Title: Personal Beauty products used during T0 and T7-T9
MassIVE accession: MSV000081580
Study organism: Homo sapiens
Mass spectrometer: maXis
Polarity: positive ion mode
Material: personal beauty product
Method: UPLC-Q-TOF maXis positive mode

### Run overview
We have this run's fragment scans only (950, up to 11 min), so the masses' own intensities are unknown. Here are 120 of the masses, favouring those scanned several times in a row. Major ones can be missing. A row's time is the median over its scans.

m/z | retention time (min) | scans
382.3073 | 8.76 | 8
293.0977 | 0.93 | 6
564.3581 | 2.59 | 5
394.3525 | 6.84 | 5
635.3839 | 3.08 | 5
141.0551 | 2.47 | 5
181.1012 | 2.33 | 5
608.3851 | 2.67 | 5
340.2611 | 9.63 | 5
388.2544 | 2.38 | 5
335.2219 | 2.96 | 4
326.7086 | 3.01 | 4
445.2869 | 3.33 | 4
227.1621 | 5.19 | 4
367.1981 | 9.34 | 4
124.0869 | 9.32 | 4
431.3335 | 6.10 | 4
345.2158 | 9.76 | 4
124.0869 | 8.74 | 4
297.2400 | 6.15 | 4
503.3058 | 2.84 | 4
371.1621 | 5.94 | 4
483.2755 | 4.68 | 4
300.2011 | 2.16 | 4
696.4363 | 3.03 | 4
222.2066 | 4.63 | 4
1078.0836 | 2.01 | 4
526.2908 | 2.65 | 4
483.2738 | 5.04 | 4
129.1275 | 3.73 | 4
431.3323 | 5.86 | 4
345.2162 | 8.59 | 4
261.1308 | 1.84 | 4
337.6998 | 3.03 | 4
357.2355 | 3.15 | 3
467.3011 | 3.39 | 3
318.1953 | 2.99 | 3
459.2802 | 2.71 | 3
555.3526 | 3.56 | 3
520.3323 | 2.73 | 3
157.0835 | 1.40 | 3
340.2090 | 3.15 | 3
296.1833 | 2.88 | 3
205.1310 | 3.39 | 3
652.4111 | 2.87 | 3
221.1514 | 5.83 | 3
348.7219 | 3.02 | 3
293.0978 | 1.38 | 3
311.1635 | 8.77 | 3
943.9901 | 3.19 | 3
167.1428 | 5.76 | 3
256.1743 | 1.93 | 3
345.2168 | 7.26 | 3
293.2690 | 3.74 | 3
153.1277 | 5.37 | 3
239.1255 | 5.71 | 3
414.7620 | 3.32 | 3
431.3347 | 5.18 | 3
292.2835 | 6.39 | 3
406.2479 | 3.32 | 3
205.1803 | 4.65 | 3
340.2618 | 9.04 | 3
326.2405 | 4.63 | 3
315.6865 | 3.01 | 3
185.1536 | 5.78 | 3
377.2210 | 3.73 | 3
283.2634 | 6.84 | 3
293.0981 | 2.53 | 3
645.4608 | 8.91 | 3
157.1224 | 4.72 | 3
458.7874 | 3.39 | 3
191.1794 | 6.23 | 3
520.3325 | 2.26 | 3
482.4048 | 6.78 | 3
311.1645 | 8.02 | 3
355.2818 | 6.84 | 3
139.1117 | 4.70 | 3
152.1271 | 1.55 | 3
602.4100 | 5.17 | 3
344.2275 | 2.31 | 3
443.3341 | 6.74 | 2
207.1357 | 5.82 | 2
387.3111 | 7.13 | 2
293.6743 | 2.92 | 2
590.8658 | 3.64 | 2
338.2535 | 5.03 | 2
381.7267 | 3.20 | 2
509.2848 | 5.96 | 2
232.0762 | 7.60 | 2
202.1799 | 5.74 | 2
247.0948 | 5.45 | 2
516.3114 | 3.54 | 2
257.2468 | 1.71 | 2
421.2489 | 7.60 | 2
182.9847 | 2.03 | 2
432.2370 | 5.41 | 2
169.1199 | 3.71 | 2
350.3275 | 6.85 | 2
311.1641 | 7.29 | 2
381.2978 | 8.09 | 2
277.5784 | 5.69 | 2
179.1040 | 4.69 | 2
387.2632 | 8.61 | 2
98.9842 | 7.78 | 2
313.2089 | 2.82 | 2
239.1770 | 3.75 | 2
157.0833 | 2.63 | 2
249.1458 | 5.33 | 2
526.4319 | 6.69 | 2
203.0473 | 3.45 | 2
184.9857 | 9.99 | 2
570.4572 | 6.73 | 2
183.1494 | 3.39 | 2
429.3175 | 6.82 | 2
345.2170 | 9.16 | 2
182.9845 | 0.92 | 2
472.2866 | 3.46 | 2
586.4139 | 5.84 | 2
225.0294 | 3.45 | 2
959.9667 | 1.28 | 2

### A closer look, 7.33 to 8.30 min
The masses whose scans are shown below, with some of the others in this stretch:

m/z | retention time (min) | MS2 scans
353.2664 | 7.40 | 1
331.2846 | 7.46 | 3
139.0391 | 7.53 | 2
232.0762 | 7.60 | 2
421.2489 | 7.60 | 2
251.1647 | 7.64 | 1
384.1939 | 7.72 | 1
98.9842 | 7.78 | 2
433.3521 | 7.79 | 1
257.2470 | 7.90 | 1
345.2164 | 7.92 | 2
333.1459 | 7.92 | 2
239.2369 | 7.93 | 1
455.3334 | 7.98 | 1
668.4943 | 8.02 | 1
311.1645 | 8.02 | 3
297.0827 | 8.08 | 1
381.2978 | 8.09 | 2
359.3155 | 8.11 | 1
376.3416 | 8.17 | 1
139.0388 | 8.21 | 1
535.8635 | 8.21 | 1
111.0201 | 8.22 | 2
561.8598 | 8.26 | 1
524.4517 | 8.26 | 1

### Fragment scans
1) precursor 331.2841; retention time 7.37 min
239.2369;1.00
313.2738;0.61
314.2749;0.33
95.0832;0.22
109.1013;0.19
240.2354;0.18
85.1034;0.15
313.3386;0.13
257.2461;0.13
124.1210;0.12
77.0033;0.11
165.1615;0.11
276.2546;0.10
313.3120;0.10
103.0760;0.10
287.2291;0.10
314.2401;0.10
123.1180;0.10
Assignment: Tentatively the lipid MG 16:0 (C19H38O4, [M+H]+).
Fragment ions: m/z 313.2738 C19H37O3+ loss of H2O | m/z 257.2461 C16H33O2+ loss of C3H6O2 | m/z 239.2369 C16H31O+ loss of C3H8O3 | m/z 123.1180 C9H15+ | m/z 109.1013 C8H13+ | m/z 103.0760 C5H11O2+

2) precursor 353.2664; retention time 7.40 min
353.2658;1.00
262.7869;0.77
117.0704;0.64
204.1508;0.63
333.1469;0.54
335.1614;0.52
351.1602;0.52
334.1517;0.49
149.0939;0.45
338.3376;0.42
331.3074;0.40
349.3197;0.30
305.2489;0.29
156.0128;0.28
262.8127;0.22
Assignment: Elutes with scan 1, and together they fit one molecule, C19H38O4, as [M+H]+ there and [M+Na]+ here. The ion is then C19H38NaO4+.

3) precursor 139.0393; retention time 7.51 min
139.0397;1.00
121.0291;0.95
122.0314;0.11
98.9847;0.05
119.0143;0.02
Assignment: Likely formula C7H6O3 ([M+H]+, ion C7H7O3+). A better scan would help confirm this.
Fragment ions: m/z 139.0397 C7H7O3+ (precursor) | m/z 121.0291 C7H5O2+ loss of H2O
Possible structures for C7H6O3 [M+H]+ (probability): Salicylic acid, O=C(O)c1ccccc1O 46% | 4-Hydroxybenzoic acid, O=C(O)c1ccc(O)cc1 8% | something else 46%

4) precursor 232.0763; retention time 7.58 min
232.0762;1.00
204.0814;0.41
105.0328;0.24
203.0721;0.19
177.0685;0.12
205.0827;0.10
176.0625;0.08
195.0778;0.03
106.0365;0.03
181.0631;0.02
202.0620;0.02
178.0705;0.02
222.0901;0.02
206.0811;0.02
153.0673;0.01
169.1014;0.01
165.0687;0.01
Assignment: Losses from the precursor: CO to 204.0814. Candidate ion formulas, none certain: C16H10NO+ 0.88. If right, neutral C16H9NO, [M+H]+. Assuming C16H10NO+: assigned product ions: 204.0814 C15H10N+, 177.0685 C14H9+, 105.0328 C7H5O+. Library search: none.

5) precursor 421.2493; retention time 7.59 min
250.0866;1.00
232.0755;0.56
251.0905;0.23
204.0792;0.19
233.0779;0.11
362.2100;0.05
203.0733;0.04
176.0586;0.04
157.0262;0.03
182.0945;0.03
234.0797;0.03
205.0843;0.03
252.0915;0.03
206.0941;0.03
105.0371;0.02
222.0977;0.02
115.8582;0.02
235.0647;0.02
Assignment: Ion formula probably C26H33N2O3+. A better scan would help confirm this.
Fragment ions: m/z 362.2100 C24H28NO2+ loss of C2H5NO | m/z 250.0866 C16H12NO2+ | m/z 232.0755 C16H10NO+ | m/z 204.0792 C15H10N+

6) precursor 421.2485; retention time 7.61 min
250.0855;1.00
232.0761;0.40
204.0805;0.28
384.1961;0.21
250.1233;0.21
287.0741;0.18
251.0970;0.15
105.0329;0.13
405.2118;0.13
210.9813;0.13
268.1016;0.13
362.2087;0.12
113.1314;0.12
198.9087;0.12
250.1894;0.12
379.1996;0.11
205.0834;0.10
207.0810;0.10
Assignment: Ion formula probably C26H33N2O3+.
Fragment ions: m/z 379.1996 C23H27N2O3+ loss of C3H6 | m/z 362.2087 C24H28NO2+ loss of C2H5NO | m/z 250.1233 C17H16NO+ | m/z 250.0855 C16H12NO2+ | m/z 232.0761 C16H10NO+ | m/z 207.0810 C15H11O+ | m/z 204.0805 C15H10N+ | m/z 113.1314 C8H17+ | m/z 105.0329 C7H5O+

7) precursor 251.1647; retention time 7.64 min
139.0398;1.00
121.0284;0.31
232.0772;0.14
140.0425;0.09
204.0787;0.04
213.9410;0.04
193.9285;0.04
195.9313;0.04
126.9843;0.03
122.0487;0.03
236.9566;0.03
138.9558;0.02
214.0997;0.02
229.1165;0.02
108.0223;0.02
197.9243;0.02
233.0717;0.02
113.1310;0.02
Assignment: Tentatively Octylparaben, CCCCCCCCOC(=O)c1ccc(O)cc1 (C15H22O3, [M+H]+). Class: Benzene and substituted derivatives.
Fragment ions: m/z 139.0398 C7H7O3+ | m/z 121.0284 C7H5O2+
Possible structures for C15H22O3 [M+H]+ (probability): Octylparaben, CCCCCCCCOC(=O)c1ccc(O)cc1 57% | 2-Ethylhexyl salicylate, CCCCC(CC)COC(=O)c1ccccc1O 24% | 6-methylheptyl 4-hydroxybenzoate, CC(C)CCCCCOC(=O)c1ccc(O)cc1 5% | something else 14%

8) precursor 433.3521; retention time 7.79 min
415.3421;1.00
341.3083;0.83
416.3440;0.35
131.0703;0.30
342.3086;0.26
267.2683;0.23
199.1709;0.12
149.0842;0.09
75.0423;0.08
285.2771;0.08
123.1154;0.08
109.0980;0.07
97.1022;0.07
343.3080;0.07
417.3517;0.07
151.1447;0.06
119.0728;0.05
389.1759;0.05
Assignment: Ion formula probably C24H49O6+. A better scan would help confirm this.

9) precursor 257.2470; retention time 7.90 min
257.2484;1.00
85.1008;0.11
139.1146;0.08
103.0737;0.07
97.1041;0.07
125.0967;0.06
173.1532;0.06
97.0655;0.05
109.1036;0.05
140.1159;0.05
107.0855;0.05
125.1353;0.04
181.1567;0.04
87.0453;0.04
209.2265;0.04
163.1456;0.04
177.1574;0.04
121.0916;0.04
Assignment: The ion is C16H33O2+.

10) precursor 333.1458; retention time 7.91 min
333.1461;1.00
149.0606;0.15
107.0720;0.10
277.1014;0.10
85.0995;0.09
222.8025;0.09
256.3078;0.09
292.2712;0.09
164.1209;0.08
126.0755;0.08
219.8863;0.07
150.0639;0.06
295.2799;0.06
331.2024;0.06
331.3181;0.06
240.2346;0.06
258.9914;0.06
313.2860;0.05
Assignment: The ion is C20H22NaO3+. Another ion of the same compound would help confirm this.

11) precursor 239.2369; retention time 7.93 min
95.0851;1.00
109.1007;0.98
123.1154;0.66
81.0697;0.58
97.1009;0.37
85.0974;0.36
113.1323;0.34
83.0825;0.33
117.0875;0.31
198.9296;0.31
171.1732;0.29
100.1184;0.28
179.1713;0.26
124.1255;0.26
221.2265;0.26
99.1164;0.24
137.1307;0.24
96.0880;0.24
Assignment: Likely formula C16H30O ([M+H]+, ion C16H31O+).
Fragment ions: m/z 221.2265 C16H29+ loss of H2O | m/z 171.1732 C11H23O+ loss of C5H8 | m/z 123.1154 C9H15+ | m/z 113.1323 C8H17+ | m/z 109.1007 C8H13+ | m/z 99.1164 C7H15+ | m/z 97.1009 C7H13+ | m/z 95.0851 C7H11+ | m/z 81.0697 C6H9+

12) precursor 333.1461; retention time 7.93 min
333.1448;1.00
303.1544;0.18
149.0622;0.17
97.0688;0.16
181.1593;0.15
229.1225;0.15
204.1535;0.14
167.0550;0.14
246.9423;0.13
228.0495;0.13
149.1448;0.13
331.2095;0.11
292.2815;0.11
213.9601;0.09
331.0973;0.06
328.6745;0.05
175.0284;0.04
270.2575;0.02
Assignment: The ion is C20H22NaO3+. Another ion of the same compound would help confirm this.

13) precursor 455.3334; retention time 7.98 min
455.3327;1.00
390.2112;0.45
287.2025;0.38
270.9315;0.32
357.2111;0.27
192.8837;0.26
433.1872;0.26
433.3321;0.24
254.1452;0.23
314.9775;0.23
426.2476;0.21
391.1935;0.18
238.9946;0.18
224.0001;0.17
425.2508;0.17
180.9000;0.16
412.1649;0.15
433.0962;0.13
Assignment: Ion formula probably C24H48NaO6+. Another ion of the same compound would help confirm this. Some main peaks are unassigned, so the spectrum may be mixed.

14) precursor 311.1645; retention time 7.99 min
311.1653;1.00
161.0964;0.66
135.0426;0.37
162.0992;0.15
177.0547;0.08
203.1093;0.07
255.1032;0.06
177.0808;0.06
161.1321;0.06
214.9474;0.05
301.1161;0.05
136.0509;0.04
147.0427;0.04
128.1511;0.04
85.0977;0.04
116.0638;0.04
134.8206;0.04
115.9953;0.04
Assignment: [M+H]+ of C20H22O3, probably Avobenzone, COc1ccc(C(=O)CC(=O)c2ccc(C(C)(C)C)cc2)cc1. Class: Linear 1,3-diarylpropanoids.
Fragment ions: m/z 311.1653 C20H23O3+ (precursor) | m/z 255.1032 C16H15O3+ (*c1ccc(C(=O)CC(=O)c2ccc(OC)cc2)cc1) | m/z 177.0547 C10H9O3+ (*C(=O)CC(=O)c1ccc(OC)cc1) | m/z 161.1321 C12H17+ | m/z 161.0964 C11H13O+ (*C(=O)c1ccc(C(C)(C)C)cc1) | m/z 147.0427 C9H7O2+ | m/z 135.0426 C8H7O2+ methylenedioxybenzyl or methoxybenzoyl
Possible structures for C20H22O3 [M+H]+ (probability): Avobenzone, COc1ccc(C(=O)CC(=O)c2ccc(C(C)(C)C)cc2)cc1 76% | something else 24%

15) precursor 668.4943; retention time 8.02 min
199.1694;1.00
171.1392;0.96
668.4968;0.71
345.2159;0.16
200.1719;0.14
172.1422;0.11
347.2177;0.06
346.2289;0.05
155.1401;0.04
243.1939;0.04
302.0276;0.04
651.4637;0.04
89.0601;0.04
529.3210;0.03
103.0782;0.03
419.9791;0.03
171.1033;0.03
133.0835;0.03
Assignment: Likely formula C34H66O11 ([M+NH4]+, ion C34H70NO11+).
Fragment ions: m/z 668.4968 C34H70NO11+ (precursor) | m/z 243.1939 C14H27O3+ | m/z 199.1694 C12H23O2+ | m/z 171.1392 C10H19O2+
Possible structures for C34H66O11 [M+NH4]+ (probability): CCCCCCCCCC(=O)OCCOCCOCCOCCOCCOCCOCCOCCOC(=O)CCCCCCC 52% | CCCCCCCCCC(=O)OCCOCCOCCOCCOCCOCCOCCOCCOC(=O)C(CC)CCCC 18% | something else 30%

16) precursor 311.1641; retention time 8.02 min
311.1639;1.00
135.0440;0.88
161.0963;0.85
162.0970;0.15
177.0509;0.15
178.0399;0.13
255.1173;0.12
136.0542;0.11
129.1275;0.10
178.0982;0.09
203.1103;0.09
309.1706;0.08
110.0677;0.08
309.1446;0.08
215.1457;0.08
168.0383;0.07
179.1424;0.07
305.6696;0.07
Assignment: [M+H]+ of C20H22O3, probably Avobenzone, COc1ccc(C(=O)CC(=O)c2ccc(C(C)(C)C)cc2)cc1.
Fragment ions: m/z 311.1639 C20H23O3+ (precursor) | m/z 179.1424 C12H19O+ | m/z 161.0963 C11H13O+ (*C(=O)c1ccc(C(C)(C)C)cc1) | m/z 135.0440 C8H7O2+ methylenedioxybenzyl or methoxybenzoyl | m/z 129.1275 C8H17O+
Possible structures for C20H22O3 [M+H]+ (probability): Avobenzone, COc1ccc(C(=O)CC(=O)c2ccc(C(C)(C)C)cc2)cc1 74% | something else 26%

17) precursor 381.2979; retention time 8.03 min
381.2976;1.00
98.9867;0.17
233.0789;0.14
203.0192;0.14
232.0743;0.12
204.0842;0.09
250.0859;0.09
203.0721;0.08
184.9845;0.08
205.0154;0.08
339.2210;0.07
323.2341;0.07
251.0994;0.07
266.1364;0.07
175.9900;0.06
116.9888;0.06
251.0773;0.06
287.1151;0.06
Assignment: The ion is C21H42NaO4+. Another ion of the same compound would help confirm this.

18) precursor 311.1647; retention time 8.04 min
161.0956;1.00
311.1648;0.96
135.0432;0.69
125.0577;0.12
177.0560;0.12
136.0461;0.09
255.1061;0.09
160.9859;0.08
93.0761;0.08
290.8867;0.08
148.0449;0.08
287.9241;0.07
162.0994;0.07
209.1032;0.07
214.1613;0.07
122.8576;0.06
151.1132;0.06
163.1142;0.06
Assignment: [M+H]+ of C20H22O3, probably Avobenzone, COc1ccc(C(=O)CC(=O)c2ccc(C(C)(C)C)cc2)cc1. Class: Linear 1,3-diarylpropanoids.
Fragment ions: m/z 311.1648 C20H23O3+ (precursor) | m/z 177.0560 C10H9O3+ (*C(=O)CC(=O)c1ccc(OC)cc1) | m/z 161.0956 C11H13O+ (*C(=O)c1ccc(C(C)(C)C)cc1) | m/z 135.0432 C8H7O2+ methylenedioxybenzyl or methoxybenzoyl
Possible structures for C20H22O3 [M+H]+ (probability): Avobenzone, COc1ccc(C(=O)CC(=O)c2ccc(C(C)(C)C)cc2)cc1 76% | something else 24%

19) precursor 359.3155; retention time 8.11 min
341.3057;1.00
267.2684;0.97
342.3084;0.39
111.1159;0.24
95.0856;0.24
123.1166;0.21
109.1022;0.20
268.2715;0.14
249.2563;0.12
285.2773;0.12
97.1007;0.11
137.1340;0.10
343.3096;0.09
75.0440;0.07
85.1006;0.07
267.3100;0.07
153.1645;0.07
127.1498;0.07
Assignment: Tentatively the lipid MG 18:0 (C21H42O4, [M+H]+).
Fragment ions: m/z 341.3057 C21H41O3+ loss of H2O | m/z 285.2773 C18H37O2+ loss of C3H6O2 | m/z 267.2684 C18H35O+ loss of C3H8O3 | m/z 249.2563 C18H33+ | m/z 153.1645 C11H21+ | m/z 123.1166 C9H15+ | m/z 111.1159 C8H15+ | m/z 109.1022 C8H13+ | m/z 97.1007 C7H13+ | m/z 95.0856 C7H11+ | m/z 85.1006 C6H13+ | m/z 75.0440 C3H7O2+

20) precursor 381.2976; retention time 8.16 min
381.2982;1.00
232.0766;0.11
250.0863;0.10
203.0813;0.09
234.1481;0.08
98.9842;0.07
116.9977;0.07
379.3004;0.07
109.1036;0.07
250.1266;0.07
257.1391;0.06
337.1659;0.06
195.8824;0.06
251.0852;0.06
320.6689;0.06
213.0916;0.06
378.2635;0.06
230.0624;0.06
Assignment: Appears at about the same time as scan 19, and the two masses fit one molecule, C21H42O4, as [M+H]+ there and [M+Na]+ here. So this ion is probably C21H42NaO4+.

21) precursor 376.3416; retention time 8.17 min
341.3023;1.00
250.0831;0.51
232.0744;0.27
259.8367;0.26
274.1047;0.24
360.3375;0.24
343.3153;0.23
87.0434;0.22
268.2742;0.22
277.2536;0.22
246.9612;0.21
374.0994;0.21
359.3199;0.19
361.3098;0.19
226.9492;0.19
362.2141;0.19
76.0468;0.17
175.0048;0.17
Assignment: Comes out with scan 19, and the two masses fit one molecule, C21H42O4, as [M+H]+ there and [M+NH4]+ here. The ion is then C21H46NO4+.

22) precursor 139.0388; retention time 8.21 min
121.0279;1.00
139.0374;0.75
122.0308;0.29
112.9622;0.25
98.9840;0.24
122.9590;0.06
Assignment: Likely formula C7H6O3 ([M+H]+, ion C7H7O3+). A better scan would help confirm this.
Fragment ions: m/z 139.0374 C7H7O3+ (precursor) | m/z 121.0279 C7H5O2+ loss of H2O
Possible structures for C7H6O3 [M+H]+ (probability): Salicylic acid, O=C(O)c1ccccc1O 42% | 4-Hydroxybenzoic acid, O=C(O)c1ccc(O)cc1 7% | something else 51%

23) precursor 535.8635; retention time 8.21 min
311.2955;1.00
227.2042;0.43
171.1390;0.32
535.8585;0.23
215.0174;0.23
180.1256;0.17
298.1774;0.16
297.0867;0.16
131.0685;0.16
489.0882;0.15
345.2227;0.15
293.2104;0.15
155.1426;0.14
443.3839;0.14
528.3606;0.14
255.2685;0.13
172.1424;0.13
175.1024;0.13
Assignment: Small ions: 171.1390 C10H19O2+. No formula scored well. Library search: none.

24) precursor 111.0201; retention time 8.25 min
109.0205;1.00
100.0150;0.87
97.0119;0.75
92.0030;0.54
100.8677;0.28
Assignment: Ion formula probably C2H8O3P+. A better scan would help confirm this.

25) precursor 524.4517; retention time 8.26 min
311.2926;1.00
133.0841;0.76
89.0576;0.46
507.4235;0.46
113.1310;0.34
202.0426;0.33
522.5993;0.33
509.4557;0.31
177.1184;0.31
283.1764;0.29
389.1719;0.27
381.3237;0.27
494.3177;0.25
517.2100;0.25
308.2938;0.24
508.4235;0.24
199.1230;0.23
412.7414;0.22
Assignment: The ion is C28H62NO7+. A better scan would help confirm this. Some main peaks are unassigned, so the spectrum may be mixed.

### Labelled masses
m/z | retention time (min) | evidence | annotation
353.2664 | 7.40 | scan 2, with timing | probably [M+Na]+ of the molecule that gives 331.2846 (tentatively MG 16:0)
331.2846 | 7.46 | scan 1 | tentatively MG 16:0, C19H38O4 [M+H]+
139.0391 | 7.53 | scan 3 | probably C7H6O3 [M+H]+
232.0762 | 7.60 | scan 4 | unassigned
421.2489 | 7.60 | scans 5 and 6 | tentatively C26H33N2O3+
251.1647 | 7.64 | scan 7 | tentatively Octylparaben, C15H22O3 [M+H]+, usually a lab contaminant
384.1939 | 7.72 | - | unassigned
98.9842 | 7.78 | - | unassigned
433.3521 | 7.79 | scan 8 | tentatively C24H49O6+
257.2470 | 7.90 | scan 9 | probably C16H33O2+
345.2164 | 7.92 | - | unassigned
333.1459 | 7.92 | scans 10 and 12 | probably C20H22NaO3+
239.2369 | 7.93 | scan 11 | probably C16H30O [M+H]+
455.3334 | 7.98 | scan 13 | tentatively C24H48NaO6+ (the spectrum may be mixed)
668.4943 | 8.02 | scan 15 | probably C34H66O11 [M+NH4]+
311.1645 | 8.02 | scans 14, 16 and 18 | likely Avobenzone, C20H22O3 [M+H]+
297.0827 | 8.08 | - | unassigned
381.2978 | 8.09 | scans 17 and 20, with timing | probably [M+Na]+ of the molecule that gives 359.3155 (tentatively MG 18:0)
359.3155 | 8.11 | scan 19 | tentatively MG 18:0, C21H42O4 [M+H]+
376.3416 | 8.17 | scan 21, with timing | probably [M+NH4]+ of the molecule that gives 359.3155 (tentatively MG 18:0)
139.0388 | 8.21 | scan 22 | probably C7H6O3 [M+H]+
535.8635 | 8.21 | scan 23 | unassigned
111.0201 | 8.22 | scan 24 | tentatively C2H8O3P+
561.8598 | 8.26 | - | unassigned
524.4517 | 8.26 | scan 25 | probably C28H62NO7+ (the spectrum may be mixed)

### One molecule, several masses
- At 7.46 min, 2 masses probably come from one molecule, tentatively MG 16:0 (C19H38O4): 331.2846 [M+H]+ and 353.2664 [M+Na]+.
- At 8.11 min, 3 masses probably come from one molecule, tentatively MG 18:0 (C21H42O4): 359.3155 [M+H]+, 381.2978 [M+Na]+ and 376.3416 [M+NH4]+.